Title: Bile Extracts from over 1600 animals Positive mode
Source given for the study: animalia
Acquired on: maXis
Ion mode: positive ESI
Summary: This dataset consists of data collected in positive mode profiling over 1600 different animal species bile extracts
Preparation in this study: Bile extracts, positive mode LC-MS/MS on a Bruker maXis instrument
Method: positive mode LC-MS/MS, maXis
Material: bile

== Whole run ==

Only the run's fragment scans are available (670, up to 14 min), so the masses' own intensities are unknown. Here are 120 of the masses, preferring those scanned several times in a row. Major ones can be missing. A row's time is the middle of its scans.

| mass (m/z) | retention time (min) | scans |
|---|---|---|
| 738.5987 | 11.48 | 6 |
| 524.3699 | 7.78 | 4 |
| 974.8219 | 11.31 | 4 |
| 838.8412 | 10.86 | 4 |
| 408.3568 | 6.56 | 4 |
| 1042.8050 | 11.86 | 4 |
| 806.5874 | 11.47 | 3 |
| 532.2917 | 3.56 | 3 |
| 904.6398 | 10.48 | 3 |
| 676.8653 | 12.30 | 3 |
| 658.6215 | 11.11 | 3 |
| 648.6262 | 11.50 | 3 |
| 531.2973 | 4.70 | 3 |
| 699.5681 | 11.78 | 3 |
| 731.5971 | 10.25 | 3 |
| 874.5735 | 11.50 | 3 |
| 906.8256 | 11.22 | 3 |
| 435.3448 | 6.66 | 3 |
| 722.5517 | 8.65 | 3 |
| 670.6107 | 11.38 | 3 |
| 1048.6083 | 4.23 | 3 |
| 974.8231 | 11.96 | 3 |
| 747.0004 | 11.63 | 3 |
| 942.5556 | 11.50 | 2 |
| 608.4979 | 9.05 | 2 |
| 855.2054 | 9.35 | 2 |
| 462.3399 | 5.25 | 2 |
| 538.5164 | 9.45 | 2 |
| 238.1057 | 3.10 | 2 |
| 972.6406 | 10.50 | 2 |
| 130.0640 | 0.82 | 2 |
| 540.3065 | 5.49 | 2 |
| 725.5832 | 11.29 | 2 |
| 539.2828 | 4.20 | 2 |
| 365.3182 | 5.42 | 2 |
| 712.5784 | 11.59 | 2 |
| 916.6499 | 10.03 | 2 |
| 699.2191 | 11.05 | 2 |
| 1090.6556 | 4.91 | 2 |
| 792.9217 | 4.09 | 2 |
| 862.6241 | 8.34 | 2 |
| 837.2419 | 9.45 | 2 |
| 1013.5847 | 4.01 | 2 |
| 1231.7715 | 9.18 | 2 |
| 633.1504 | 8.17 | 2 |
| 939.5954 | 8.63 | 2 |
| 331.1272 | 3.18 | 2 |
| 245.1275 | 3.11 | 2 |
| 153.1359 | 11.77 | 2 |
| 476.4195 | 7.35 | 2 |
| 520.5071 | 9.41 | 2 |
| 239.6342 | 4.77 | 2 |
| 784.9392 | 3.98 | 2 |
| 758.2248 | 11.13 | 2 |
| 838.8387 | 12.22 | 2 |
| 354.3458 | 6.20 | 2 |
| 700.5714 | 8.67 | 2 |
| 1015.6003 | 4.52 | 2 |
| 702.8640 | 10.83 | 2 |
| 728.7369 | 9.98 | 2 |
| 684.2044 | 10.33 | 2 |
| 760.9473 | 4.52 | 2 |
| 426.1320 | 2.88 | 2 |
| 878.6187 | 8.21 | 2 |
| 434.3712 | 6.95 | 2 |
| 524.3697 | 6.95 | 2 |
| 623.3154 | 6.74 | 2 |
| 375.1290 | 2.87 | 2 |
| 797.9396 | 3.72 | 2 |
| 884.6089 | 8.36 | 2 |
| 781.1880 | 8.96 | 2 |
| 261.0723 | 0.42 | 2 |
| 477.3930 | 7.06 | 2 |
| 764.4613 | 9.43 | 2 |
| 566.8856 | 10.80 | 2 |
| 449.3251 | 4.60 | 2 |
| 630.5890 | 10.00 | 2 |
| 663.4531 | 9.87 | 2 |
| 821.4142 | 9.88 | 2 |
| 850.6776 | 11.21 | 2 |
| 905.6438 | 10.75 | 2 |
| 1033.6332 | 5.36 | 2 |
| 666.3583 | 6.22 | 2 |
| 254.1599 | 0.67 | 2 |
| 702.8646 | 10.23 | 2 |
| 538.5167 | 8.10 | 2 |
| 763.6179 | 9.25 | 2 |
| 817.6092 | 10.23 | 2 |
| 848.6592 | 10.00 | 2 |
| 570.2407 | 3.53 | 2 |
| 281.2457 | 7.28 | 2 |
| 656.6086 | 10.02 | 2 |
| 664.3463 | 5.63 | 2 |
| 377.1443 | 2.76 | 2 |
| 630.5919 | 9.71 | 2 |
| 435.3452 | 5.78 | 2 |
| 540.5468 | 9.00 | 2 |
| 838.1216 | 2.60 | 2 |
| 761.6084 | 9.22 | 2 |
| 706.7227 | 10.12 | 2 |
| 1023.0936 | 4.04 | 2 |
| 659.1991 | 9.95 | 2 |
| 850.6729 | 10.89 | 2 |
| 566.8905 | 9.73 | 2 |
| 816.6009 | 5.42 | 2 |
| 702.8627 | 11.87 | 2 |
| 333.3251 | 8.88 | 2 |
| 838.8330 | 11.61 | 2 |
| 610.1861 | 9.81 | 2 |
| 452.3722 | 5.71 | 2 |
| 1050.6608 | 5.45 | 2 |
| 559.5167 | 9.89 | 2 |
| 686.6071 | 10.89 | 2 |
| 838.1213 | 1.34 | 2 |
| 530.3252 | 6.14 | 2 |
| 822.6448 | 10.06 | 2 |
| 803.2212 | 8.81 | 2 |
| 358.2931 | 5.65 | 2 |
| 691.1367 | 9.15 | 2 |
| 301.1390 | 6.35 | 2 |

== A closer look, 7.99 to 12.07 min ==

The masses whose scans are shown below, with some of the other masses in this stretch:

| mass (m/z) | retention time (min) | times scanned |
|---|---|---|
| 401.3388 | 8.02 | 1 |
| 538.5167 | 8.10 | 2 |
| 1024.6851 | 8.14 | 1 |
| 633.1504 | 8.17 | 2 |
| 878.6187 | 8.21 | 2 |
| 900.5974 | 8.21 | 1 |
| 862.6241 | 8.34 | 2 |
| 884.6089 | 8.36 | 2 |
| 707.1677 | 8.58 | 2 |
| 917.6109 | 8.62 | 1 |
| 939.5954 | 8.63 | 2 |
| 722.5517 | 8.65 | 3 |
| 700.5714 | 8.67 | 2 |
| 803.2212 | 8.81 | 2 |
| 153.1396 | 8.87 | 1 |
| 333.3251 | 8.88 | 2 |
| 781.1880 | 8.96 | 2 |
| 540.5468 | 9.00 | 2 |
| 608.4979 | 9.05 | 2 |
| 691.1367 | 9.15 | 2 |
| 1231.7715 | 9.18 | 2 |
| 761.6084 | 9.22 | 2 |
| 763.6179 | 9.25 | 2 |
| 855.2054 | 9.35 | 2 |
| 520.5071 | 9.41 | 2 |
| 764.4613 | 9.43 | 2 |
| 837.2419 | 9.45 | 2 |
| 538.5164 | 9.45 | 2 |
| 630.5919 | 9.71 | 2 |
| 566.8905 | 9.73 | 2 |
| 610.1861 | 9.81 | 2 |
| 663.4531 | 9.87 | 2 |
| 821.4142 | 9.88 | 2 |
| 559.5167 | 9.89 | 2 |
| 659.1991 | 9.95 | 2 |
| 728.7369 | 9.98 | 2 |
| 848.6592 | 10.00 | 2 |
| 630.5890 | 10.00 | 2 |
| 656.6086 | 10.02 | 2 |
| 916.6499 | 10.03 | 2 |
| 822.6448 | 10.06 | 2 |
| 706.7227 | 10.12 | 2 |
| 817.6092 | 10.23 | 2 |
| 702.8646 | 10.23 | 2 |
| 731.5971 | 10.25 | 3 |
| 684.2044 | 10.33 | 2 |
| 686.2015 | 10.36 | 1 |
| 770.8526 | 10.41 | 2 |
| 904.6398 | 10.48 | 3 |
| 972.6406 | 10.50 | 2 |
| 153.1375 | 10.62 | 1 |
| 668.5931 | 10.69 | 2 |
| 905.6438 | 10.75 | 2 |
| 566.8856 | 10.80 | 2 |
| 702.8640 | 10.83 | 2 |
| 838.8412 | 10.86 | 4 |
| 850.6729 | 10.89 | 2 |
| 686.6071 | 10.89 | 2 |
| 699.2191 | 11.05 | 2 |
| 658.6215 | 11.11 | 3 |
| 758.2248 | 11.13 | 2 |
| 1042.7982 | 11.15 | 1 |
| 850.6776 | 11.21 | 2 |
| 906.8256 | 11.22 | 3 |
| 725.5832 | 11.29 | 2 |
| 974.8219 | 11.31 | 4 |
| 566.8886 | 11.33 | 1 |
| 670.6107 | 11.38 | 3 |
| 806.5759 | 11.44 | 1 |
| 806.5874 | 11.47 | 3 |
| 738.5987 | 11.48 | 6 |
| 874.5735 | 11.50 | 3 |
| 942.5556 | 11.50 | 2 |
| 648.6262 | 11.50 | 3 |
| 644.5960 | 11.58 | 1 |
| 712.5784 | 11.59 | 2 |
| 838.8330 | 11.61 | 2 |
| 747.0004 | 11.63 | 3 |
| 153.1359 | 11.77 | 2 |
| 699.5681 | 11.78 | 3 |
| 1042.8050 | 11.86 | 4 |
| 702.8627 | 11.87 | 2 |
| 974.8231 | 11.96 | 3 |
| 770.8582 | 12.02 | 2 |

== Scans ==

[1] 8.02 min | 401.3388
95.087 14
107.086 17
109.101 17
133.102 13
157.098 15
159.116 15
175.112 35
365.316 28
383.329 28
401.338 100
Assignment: [M+H]+ of C27H44O2; probably 7-Oxocholesterol, CC(C)CCCC(C)C1CCC2C3C(=O)C=C4CC(O)CCC4(C)C3CCC12C or a near isomer. Class: Steroids and steroid derivatives.
Annotated peaks: m/z 107.086 C8H11+; m/z 109.101 C8H13+; m/z 133.102 C10H13+; m/z 159.116 C12H15+; m/z 175.112 C12H15O+; m/z 365.316 C27H41+ loss of 2 H2O; m/z 383.329 C27H43O+ loss of H2O; m/z 401.338 C27H45O2+ precursor
Structure candidates for C27H44O2 [M+H]+, most likely first: 7-Oxocholesterol, CC(C)CCCC(C)C1CCC2C3C(=O)C=C4CC(O)CCC4(C)C3CCC12C (0.39); 7-Dehydrocholesterol 5,6-oxide, CC(C)CCCC(C)C1CCC2C3=CC4OC45CC(O)CCC5(C)C3CCC21C (0.09); CC(C)CCCC(C)C1CCC2C3C(=O)C=C4CCCC(O)C4(C)C3CCC12C (0.06); CC(C)CCCC(C)C1CCC2C3C(C=O)=C4CC(O)CCC4(C)C3CCC12C (0.06); none of these (0.40)

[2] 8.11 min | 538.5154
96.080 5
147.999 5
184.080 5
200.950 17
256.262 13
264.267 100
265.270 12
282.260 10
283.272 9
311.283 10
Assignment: Likely the lipid Cer 34:1;O2 (C34H67NO3, [M+H]+).
Annotated peaks: m/z 96.080 C6H10N+; m/z 256.262 C16H34NO+; m/z 264.267 C18H34N+

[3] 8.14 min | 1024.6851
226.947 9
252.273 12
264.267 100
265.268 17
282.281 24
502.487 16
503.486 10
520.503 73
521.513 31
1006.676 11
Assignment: Ion formula probably C52H98NO18+. A better scan would help confirm this.

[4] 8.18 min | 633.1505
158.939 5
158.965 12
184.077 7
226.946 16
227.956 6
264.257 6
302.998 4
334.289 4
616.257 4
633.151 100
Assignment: Likely siloxane background ion. A better scan would help confirm this.

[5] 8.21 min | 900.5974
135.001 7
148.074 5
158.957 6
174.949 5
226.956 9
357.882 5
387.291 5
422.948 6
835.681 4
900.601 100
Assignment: Ion formula probably C48H87NO12P+. A better scan would help confirm this.

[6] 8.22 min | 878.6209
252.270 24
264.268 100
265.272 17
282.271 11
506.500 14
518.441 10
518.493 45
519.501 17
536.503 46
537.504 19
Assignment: Tentatively the lipid Hex2Cer 34:1;O3 (C46H87NO14, [M+H]+).
Annotated peaks: m/z 252.270 C17H34N+; m/z 264.268 C18H34N+; m/z 518.441 C29H60NO6+; m/z 518.493 C34H64NO2+; m/z 536.503 C34H66NO3+

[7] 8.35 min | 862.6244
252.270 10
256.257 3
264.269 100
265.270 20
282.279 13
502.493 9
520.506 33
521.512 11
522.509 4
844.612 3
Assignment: Hex2Cer 18:1;O2/16:0, C46H87NO13, [M+H]+ (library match). Belongs to dihexosylceramide.
Annotated peaks: m/z 252.270 C17H34N+; m/z 264.269 C18H34N+; m/z 282.279 C18H36NO+; m/z 844.612 C46H86NO12+ loss of H2O

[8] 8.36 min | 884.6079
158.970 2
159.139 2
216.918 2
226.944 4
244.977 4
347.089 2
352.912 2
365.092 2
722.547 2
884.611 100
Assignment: Comes out with scan 7, and together they fit one molecule, C46H87NO13, as [M+H]+ there and [M+Na]+ here. That would make the ion C46H87NNaO13+.

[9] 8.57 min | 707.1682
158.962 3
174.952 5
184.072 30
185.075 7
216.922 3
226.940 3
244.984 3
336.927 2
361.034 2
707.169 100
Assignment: Likely siloxane background ion. A better scan would help confirm this.

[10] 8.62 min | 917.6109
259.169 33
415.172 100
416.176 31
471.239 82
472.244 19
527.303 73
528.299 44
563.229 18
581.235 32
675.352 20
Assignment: [M+H]+ of C56H84O10; best candidate, uncertain: CC(C)(C)c1cc(CCC(=O)OCC(CO)(COC(=O)CCc2cc(C(C)(C)C)c(O)c(C(C)(C)C)c2)COC(=O)CCc2cc(C(C)(C)C)c(O)c(C(C)(C)C)c2)cc(C(C)(C)C)c1O. A better scan would help confirm this.
Annotated peaks: m/z 259.169 C17H23O2+; m/z 415.172 C23H27O7+; m/z 471.239 C27H35O7+; m/z 527.303 C31H43O7+; m/z 563.229 C32H35O9+; m/z 581.235 C32H37O10+; m/z 675.352 C40H51O9+
Structure candidates for C56H84O10 [M+H]+, most likely first: CC(C)(C)c1cc(CCC(=O)OCC(CO)(COC(=O)CCc2cc(C(C)(C)C)c(O)c(C(C)(C)C)c2)COC(=O)CCc2cc(C(C)(C)C)c(O)c(C(C)(C)C)c2)cc(C(C)(C)C)c1O (0.68); none of these (0.32)

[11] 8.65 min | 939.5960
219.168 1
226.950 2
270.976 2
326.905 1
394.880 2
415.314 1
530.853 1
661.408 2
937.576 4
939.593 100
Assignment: Appears at about the same time as scan 10, and together they fit one molecule, C56H84O10, as [M+H]+ there and [M+Na]+ here. Without that clue: Ion formula probably C51H88O13P+. A better scan would help confirm this.

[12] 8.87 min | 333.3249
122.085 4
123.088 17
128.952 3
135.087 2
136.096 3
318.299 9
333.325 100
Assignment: The ion is C22H41N2+. A better scan would help confirm this.

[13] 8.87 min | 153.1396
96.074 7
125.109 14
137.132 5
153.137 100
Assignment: The ion is C9H17N2+. A better scan would help confirm this.

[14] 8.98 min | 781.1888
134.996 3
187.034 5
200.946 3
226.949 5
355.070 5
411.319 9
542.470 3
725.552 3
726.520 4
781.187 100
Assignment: Likely siloxane background ion. A better scan would help confirm this.

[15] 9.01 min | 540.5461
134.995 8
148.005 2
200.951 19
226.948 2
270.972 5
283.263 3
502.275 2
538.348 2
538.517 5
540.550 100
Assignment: Likely inorganic or metal-containing ion. A better scan would help confirm this.

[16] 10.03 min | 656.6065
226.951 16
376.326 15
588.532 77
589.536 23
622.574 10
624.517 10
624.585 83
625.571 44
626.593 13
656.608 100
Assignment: Neutral losses: CH2O to 626.593. Tentative formulas, best first: C42H78N3O2+, score 0.21. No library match.

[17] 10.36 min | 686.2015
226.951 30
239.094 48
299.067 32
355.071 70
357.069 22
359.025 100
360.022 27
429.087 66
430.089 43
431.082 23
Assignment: Tentative formulas, best first: C31H37NNaO15+, score 0.08. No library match.

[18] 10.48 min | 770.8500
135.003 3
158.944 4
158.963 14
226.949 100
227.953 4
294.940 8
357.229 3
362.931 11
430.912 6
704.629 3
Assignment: Likely salt cluster ion.

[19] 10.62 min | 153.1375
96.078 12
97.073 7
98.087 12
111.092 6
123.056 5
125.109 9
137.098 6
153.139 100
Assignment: The ion is C9H17N2+. A better scan would help confirm this.

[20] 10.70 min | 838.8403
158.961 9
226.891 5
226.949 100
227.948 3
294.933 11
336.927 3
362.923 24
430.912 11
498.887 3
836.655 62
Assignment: Likely salt cluster ion. A better scan would help confirm this.

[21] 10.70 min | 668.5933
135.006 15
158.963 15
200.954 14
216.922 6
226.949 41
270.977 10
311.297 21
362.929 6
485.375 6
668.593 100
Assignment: Likely inorganic or metal-containing ion.

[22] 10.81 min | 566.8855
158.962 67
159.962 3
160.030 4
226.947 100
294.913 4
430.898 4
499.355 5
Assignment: Likely salt cluster ion.

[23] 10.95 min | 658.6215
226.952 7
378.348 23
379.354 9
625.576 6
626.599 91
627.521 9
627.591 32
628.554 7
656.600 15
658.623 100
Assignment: Likely inorganic or metal-containing ion.

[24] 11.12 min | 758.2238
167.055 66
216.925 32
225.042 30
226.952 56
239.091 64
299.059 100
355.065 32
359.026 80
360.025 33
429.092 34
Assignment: Likely siloxane background ion. A better scan would help confirm this.

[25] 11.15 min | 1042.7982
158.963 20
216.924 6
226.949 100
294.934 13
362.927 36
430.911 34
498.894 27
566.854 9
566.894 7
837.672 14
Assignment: Likely salt cluster ion.

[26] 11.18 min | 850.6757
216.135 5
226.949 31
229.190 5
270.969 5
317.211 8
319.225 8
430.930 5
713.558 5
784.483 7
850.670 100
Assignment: Ion formula probably C48H93NNaO9+. Another ion of the same compound would help confirm this.

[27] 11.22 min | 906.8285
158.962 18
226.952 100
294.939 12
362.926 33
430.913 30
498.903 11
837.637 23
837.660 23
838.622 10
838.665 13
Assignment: Likely salt cluster ion.

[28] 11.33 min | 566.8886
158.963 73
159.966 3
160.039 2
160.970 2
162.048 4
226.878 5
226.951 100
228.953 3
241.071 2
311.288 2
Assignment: Likely salt cluster ion.

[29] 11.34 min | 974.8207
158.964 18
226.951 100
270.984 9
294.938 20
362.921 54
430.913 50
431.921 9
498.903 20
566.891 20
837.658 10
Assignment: Ion formula probably C63H108NO6+. A better scan would help confirm this. Much of the strong signal is not assigned to this ion.

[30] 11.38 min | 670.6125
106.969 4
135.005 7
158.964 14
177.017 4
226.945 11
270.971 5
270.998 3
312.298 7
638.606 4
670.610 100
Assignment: Ion formula probably C44H80NO3+. A better scan would help confirm this.

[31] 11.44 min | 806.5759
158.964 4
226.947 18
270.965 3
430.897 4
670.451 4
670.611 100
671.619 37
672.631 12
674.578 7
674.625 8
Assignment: Tentatively the lipid PC 38:6 (C46H80NO8P, [M+H]+). A better scan would help confirm this.
Annotated peaks: m/z 670.611 C44H80NO3+

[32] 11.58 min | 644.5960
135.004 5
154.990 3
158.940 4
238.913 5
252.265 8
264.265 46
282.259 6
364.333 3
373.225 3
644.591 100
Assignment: Tentatively the lipid Cer 40:1;O2 (C40H79NO3, [M+Na]+).
Annotated peaks: m/z 252.265 C17H34N+; m/z 644.591 C40H79NNaO3+ precursor

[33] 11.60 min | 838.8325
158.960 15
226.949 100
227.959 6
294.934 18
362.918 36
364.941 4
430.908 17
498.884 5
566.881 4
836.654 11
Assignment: Likely salt cluster ion.

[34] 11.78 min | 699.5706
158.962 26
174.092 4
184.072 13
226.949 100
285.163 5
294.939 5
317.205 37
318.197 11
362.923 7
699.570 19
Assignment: Likely inorganic or metal-containing ion.

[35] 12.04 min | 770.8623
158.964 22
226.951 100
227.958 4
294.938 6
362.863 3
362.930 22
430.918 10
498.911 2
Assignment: Likely salt cluster ion: C11H7O18F6Na10+.

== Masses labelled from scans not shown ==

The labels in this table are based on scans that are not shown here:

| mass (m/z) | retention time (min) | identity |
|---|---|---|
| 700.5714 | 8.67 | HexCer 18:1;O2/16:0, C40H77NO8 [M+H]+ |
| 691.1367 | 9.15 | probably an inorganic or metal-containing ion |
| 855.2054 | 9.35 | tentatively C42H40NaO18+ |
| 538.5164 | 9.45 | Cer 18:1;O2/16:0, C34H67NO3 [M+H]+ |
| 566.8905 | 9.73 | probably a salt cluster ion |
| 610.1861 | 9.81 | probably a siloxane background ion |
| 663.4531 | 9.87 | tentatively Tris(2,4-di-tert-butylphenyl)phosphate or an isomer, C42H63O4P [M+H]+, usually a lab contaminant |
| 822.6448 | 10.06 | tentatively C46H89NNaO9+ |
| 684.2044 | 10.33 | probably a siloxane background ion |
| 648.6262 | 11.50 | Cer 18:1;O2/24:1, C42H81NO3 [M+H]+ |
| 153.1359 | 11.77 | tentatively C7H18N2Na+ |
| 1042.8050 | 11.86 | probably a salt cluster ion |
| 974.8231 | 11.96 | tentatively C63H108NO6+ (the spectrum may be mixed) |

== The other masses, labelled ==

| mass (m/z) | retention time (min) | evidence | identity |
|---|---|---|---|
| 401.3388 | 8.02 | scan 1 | likely 7-Oxocholesterol or an isomer, C27H44O2 [M+H]+ |
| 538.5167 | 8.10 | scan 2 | likely Cer 34:1;O2, C34H67NO3 [M+H]+ |
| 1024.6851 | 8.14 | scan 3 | tentatively C52H98NO18+ |
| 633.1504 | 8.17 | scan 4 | probably a siloxane background ion |
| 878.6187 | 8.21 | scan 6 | tentatively Hex2Cer 34:1;O3, C46H87NO14 [M+H]+ |
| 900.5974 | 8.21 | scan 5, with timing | tentatively C48H87NO12P+, though it may just be [M+Na]+ of the molecule that gives 878.6187 (tentatively Hex2Cer 34:1;O3) |
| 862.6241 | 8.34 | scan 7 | putatively Hex2Cer 18:1;O2/16:0, C46H87NO13 [M+H]+ |
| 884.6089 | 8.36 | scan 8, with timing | probably [M+Na]+ of the molecule that gives 862.6241 (putatively Hex2Cer 18:1;O2/16:0) |
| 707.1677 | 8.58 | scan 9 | probably a siloxane background ion |
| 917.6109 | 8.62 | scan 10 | tentatively CC(C)(C)c1cc(CCC(=O)OCC(CO)(COC(=O)CCc2cc(C(C)(C)C)c(O)c(C(C)(C)C)c2)COC(=O)CCc2cc(C(C)(C)C)c(O)c(C(C)(C)C)c2)cc(C(C)(C)C)c1O, C56H84O10 [M+H]+, usually a lab contaminant |
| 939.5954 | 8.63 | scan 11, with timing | tentatively C51H88O13P+, though it may just be [M+Na]+ of the molecule that gives 917.6109 (C56H84O10), usually a lab contaminant |
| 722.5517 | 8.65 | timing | probably [M+Na]+ of the molecule that gives 700.5714 (HexCer 18:1;O2/16:0) |
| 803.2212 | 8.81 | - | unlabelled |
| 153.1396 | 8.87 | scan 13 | probably C9H17N2+ |
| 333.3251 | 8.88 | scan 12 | probably C22H41N2+ |
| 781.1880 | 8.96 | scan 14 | probably a siloxane background ion |
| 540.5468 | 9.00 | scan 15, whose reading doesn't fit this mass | unlabelled |
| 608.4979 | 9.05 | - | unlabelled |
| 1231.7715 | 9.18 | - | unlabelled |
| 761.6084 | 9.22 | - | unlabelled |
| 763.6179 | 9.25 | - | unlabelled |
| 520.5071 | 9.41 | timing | probably [M+H-H2O]+ of the molecule that gives 538.5164 (Cer 18:1;O2/16:0) |
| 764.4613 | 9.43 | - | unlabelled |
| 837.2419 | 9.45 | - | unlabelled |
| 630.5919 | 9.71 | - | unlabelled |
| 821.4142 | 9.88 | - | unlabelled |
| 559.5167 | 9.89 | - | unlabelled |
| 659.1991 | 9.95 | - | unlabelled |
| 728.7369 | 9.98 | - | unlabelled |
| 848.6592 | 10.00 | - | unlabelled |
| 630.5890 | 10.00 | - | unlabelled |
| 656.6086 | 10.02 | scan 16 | unlabelled |
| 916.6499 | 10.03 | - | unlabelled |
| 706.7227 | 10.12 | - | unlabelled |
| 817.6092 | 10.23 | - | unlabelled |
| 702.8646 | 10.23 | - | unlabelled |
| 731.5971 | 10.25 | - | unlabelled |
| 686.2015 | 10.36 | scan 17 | unlabelled |
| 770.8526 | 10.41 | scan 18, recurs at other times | probably a salt cluster ion (perhaps background, or a peak's tail) |
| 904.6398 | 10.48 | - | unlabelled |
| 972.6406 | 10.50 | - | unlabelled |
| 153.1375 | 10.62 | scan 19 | probably C9H17N2+ |
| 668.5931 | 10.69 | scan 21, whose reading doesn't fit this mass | unlabelled |
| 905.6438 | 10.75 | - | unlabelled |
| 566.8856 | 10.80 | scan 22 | probably a salt cluster ion |
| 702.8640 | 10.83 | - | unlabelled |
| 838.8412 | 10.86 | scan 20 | probably a salt cluster ion |
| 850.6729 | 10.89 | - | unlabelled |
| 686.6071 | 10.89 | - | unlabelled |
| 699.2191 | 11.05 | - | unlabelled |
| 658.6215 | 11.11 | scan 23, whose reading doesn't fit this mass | unlabelled |
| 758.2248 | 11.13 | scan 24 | probably a siloxane background ion |
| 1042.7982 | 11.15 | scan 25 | probably a salt cluster ion |
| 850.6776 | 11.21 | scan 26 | tentatively C48H93NNaO9+ |
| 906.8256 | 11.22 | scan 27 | probably a salt cluster ion |
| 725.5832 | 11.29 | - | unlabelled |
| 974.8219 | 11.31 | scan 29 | tentatively C63H108NO6+ (the spectrum may be mixed) |
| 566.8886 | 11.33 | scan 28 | probably a salt cluster ion |
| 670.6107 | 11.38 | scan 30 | tentatively C44H80NO3+ |
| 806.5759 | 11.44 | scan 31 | tentatively PC 38:6, C46H80NO8P [M+H]+ |
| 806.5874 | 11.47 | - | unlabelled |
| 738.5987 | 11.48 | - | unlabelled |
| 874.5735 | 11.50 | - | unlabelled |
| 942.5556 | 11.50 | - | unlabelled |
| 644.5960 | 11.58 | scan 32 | tentatively Cer 40:1;O2, C40H79NO3 [M+Na]+ |
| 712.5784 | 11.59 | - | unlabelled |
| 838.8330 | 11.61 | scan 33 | probably a salt cluster ion |
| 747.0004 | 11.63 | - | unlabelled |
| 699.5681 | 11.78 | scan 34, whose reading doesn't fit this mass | unlabelled |
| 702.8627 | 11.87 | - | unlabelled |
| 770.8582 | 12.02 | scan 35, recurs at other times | probably a salt cluster ion (perhaps background, or a peak's tail) |

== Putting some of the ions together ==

- At 8.34 min, 2 masses probably come from one molecule, putatively Hex2Cer 18:1;O2/16:0 (C46H87NO13): 862.6241 [M+H]+ and 884.6089 [M+Na]+.
- At 8.67 min, 2 masses probably come from one molecule, HexCer 18:1;O2/16:0 (C40H77NO8): 700.5714 [M+H]+ and 722.5517 [M+Na]+.
- At 9.45 min, 2 masses probably come from one molecule, Cer 18:1;O2/16:0 (C34H67NO3): 538.5164 [M+H]+ and 520.5071 [M+H-H2O]+.